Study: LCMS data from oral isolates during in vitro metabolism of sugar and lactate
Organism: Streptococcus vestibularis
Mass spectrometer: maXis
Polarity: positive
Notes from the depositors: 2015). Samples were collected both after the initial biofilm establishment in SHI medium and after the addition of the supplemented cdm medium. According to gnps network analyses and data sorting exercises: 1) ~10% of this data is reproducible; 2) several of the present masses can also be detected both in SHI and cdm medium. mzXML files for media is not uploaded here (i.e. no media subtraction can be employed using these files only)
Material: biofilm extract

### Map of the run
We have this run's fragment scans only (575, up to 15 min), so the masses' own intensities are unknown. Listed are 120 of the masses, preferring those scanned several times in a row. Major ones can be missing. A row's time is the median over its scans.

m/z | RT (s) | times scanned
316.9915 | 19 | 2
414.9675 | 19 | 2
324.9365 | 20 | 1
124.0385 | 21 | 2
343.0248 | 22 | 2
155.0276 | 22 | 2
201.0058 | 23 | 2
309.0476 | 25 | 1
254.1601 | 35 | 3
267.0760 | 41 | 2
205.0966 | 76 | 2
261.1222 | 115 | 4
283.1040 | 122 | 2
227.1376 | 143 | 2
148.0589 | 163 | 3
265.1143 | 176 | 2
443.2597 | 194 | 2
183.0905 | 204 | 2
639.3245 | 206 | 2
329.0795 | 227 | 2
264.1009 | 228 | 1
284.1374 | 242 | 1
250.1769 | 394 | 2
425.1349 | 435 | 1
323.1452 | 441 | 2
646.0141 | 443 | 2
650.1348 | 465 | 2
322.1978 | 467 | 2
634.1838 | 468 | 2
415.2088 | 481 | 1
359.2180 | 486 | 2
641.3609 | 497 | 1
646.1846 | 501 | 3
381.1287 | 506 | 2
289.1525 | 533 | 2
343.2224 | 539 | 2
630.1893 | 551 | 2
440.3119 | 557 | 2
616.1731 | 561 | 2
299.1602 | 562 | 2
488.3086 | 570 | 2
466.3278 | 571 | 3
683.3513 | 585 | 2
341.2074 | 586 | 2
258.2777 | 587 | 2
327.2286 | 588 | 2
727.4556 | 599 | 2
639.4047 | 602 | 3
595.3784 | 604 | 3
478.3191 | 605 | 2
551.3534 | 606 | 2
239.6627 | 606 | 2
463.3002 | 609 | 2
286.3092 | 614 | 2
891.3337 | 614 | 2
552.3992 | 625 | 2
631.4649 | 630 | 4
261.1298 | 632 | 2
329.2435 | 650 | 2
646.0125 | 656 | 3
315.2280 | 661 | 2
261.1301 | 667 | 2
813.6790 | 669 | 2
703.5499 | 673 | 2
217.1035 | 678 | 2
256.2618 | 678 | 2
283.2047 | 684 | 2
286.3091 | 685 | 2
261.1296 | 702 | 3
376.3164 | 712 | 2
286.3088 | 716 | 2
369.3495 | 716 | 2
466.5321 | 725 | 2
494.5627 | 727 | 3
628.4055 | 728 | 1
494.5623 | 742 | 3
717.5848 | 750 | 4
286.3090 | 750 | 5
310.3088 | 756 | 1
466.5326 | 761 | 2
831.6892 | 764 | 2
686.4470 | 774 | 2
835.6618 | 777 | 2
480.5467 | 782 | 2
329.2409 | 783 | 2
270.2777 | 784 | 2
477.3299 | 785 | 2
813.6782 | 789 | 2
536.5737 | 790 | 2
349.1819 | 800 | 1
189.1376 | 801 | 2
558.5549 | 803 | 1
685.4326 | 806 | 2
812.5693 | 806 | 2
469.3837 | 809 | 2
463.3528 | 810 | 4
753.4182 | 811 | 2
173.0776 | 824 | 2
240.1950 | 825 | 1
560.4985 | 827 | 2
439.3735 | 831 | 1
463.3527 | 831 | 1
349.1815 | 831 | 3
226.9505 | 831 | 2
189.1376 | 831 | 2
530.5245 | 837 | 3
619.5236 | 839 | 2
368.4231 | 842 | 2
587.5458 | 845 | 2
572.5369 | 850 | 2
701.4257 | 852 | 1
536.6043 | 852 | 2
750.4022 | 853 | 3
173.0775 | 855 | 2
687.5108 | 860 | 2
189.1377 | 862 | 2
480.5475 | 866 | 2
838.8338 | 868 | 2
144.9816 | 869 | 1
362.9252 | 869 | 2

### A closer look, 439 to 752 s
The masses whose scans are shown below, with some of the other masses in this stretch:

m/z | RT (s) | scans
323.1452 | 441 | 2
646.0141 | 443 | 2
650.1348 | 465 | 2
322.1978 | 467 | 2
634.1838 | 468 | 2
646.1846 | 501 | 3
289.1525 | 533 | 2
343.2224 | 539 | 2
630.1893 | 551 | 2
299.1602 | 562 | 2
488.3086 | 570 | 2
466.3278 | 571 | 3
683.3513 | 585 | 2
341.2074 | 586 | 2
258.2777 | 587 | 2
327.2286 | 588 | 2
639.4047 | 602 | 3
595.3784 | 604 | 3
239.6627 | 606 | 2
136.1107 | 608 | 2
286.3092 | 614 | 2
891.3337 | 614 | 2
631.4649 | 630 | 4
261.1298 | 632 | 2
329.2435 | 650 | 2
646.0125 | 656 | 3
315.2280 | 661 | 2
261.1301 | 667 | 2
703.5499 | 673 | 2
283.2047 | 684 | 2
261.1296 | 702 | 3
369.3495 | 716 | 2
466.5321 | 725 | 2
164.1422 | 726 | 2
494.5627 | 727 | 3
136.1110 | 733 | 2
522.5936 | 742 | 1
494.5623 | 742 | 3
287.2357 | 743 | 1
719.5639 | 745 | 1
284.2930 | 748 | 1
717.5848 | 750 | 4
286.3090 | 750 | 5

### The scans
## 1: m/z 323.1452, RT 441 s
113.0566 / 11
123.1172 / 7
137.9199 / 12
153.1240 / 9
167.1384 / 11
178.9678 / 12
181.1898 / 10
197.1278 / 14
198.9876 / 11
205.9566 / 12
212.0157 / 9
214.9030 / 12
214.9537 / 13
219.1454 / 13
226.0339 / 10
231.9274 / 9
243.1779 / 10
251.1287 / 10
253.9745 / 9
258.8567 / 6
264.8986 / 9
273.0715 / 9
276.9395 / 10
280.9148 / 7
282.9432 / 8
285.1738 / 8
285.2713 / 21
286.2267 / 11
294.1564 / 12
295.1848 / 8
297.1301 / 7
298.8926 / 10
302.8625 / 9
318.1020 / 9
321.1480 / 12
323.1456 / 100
Precursor loses HPO3 to 243.1779. Fragments with one fitting formula: 123.1172 C9H15+. No confident formula. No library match.

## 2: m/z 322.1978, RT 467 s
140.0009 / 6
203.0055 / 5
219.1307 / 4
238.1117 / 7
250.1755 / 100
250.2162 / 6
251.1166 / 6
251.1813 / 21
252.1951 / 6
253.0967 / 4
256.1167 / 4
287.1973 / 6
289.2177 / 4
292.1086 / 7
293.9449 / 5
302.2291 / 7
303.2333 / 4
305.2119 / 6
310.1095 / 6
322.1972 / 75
Formula candidates: C15H33NO2PS+, score 0.18. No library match.

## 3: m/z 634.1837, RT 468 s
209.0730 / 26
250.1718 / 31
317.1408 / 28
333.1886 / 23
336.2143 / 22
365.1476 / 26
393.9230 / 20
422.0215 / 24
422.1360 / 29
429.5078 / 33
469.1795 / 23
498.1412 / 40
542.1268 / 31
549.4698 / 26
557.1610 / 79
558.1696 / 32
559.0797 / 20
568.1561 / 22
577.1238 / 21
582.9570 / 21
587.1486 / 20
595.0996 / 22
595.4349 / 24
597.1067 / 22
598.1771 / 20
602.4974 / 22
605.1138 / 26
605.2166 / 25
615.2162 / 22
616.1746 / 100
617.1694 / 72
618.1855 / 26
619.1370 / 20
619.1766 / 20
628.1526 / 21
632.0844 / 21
Level 4: C24H30F2N5O13+.
Peak assignments: 577.1238 C21H23F2N4O13+ (C3H7N lost); 616.1746 C24H28F2N5O12+ (H2O lost)

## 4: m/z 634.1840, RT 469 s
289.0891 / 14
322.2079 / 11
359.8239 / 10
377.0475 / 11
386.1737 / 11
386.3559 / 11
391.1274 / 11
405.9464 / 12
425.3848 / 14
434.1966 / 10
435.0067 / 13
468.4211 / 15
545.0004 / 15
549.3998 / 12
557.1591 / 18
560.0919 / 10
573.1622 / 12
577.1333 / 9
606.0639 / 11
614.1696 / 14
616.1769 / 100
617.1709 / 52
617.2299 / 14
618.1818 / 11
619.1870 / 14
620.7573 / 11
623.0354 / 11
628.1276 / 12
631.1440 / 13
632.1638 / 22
Precursor loses HF to 614.1696. Formula candidates: C35H28N3O9+, score 0.24. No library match.

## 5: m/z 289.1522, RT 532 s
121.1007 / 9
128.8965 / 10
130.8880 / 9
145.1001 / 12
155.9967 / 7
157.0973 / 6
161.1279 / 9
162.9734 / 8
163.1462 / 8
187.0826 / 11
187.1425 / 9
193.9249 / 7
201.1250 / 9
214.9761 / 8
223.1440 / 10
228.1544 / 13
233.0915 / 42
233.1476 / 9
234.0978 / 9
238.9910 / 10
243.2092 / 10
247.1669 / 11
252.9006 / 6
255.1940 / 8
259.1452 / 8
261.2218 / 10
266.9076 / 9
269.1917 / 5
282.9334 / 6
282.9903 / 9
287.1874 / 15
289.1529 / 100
Ion formula probably C12H27NaO4P+. This scan alone may not settle the call.

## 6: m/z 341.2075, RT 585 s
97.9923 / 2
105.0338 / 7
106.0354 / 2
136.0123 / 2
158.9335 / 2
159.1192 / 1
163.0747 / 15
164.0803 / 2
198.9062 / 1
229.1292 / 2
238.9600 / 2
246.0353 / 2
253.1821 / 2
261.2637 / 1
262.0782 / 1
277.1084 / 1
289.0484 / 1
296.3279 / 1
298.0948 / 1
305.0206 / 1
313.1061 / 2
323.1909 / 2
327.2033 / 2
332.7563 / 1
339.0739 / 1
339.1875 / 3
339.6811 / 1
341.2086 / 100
Ion formula C20H30NaO3+; adduct and structure open. This ion alone may not settle the call.
Peak assignments: 105.0338 C7H5O+; 163.0747 C10H11O2+; 253.1821 C15H25O3+ (C5H5Na lost); 341.2086 C20H30NaO3+ (precursor)

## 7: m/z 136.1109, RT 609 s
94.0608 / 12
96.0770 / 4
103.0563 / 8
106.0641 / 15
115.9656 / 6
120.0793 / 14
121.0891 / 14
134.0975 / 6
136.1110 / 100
Ion formula C9H14N+; adduct and structure open.
Peak assignments: 106.0641 C7H8N+ (C2H6 lost); 120.0793 C8H10N+ (CH4 lost); 136.1110 C9H14N+ (precursor)

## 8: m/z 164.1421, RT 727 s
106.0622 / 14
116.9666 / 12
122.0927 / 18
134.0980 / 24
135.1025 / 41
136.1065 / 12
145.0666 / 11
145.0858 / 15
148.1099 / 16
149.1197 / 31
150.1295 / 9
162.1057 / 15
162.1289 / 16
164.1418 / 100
Ion formula C11H18N+; adduct and structure open. This scan alone may not settle the call.

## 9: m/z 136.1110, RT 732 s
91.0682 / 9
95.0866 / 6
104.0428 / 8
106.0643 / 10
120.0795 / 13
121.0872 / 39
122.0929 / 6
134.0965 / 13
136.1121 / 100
Ion formula C9H14N+; adduct and structure open.
Peak assignments: 95.0866 C7H11+ (C2H3N lost); 106.0643 C7H8N+ (C2H6 lost); 120.0795 C8H10N+ (CH4 lost); 136.1121 C9H14N+ (precursor)

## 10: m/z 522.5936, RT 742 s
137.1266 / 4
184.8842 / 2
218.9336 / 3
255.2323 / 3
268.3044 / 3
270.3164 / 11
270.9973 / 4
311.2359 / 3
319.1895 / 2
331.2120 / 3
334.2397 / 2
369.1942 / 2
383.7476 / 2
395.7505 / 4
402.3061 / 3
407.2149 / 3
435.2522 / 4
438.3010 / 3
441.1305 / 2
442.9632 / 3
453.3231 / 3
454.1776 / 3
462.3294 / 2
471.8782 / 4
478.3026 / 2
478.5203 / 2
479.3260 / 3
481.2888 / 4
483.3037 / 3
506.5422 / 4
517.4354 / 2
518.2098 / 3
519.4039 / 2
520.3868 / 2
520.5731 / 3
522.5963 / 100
Ion formula probably C36H76N+. This scan alone may not settle the call.

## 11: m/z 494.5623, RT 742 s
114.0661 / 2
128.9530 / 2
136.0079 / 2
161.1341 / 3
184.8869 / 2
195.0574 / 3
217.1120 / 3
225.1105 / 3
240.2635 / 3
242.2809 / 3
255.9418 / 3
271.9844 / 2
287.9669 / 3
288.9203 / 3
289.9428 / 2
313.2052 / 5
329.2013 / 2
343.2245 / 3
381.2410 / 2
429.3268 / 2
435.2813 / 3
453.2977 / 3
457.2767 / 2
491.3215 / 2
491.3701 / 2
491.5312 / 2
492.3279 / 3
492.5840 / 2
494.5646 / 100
Ion formula probably C34H72N+. This scan alone may not settle the call.

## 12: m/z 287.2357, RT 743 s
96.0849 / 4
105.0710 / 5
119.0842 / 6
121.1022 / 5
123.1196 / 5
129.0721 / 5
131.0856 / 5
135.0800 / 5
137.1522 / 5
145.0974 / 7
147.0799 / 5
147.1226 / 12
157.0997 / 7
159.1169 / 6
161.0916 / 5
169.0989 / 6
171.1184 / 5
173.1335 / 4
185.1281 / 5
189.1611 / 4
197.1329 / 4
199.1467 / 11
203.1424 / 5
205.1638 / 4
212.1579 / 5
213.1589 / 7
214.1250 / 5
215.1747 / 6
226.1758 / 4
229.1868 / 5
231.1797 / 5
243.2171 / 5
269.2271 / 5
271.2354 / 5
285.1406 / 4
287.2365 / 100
Ion formula C20H31O+; adduct and structure open. This scan alone may not settle the call.

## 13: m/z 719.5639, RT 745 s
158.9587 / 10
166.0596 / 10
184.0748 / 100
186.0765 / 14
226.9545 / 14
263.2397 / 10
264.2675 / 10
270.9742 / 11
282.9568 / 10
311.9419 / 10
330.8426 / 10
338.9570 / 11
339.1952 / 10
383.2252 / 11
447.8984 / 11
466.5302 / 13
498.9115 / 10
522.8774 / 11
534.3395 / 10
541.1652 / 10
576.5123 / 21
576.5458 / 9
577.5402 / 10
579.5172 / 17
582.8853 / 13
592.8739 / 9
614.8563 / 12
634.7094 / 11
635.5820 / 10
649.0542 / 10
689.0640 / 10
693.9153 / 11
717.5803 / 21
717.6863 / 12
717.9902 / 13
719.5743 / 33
Ion formula probably C39H80N2O7P+. This scan alone may not settle the call.

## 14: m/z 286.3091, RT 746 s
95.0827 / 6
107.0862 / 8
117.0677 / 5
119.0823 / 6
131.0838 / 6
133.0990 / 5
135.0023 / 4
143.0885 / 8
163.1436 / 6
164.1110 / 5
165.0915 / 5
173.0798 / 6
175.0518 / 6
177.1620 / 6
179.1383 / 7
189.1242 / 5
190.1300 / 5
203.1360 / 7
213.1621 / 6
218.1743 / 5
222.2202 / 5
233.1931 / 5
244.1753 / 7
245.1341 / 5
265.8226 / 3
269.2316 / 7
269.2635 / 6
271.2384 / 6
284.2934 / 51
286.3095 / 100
Ion formula probably C18H40NO+. This scan alone may not settle the call.

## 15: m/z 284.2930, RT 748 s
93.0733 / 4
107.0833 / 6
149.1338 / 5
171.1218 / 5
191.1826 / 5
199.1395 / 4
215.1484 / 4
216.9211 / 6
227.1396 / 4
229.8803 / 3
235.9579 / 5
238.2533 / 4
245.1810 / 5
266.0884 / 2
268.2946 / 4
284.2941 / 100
Ion formula probably C18H38NO+. This scan alone may not settle the call.

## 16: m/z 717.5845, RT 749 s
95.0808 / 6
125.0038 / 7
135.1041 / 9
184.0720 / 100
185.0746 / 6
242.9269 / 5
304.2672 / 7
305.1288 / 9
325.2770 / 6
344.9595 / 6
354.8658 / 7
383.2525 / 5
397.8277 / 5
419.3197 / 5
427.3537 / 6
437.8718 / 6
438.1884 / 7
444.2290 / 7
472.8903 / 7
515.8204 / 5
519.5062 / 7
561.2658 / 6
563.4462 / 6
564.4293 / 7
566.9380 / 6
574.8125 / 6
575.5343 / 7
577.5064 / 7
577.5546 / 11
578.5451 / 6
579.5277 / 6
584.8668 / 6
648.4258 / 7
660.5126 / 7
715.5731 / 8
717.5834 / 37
Tentatively the lipid SM 35:1;O2 (C40H81N2O6P, [M+H]+). This scan alone may not settle the call.
Peak assignments: 184.0720 C5H15NO4P+; 563.4462 C31H64O6P+; 717.5834 C40H82N2O6P+ (precursor)

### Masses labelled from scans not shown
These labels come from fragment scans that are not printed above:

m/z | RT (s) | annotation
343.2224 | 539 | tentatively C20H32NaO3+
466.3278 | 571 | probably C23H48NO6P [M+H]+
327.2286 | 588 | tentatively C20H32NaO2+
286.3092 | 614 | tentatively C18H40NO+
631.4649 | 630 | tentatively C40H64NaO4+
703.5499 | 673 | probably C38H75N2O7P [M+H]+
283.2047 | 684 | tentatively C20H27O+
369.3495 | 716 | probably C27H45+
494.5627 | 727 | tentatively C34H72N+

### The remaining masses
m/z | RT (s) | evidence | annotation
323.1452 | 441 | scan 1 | unassigned
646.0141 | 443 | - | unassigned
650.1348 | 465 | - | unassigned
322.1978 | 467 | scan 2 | unassigned
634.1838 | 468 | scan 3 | C24H30F2N5O13+
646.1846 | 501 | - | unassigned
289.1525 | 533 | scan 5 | tentatively C12H27NaO4P+
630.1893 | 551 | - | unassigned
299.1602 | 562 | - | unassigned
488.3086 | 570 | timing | probably [M+Na]+ of the molecule that gives 466.3278 (C23H48NO6P)
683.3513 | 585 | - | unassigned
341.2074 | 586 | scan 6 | probably C20H30NaO3+
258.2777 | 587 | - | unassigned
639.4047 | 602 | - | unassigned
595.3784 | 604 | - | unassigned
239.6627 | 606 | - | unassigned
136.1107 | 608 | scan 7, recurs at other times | C9H14N+ (perhaps background, or a peak's tail)
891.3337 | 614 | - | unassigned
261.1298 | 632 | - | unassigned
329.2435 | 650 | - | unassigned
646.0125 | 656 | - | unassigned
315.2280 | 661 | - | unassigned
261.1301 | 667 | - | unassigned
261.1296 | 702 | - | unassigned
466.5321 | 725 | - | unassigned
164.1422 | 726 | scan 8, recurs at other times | probably C11H18N+ (perhaps background, or a peak's tail)
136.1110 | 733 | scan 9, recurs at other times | C9H14N+ (perhaps background, or a peak's tail)
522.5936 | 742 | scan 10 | tentatively C36H76N+
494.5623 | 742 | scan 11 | tentatively C34H72N+
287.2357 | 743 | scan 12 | probably C20H31O+
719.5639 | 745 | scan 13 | tentatively C39H80N2O7P+
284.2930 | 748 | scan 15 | tentatively C18H38NO+
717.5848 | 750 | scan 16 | tentatively SM 35:1;O2, C40H81N2O6P [M+H]+
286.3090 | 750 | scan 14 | tentatively C18H40NO+

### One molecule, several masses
- At 571 s, 2 masses probably come from one molecule, C23H48NO6P: 466.3278 [M+H]+ and 488.3086 [M+Na]+.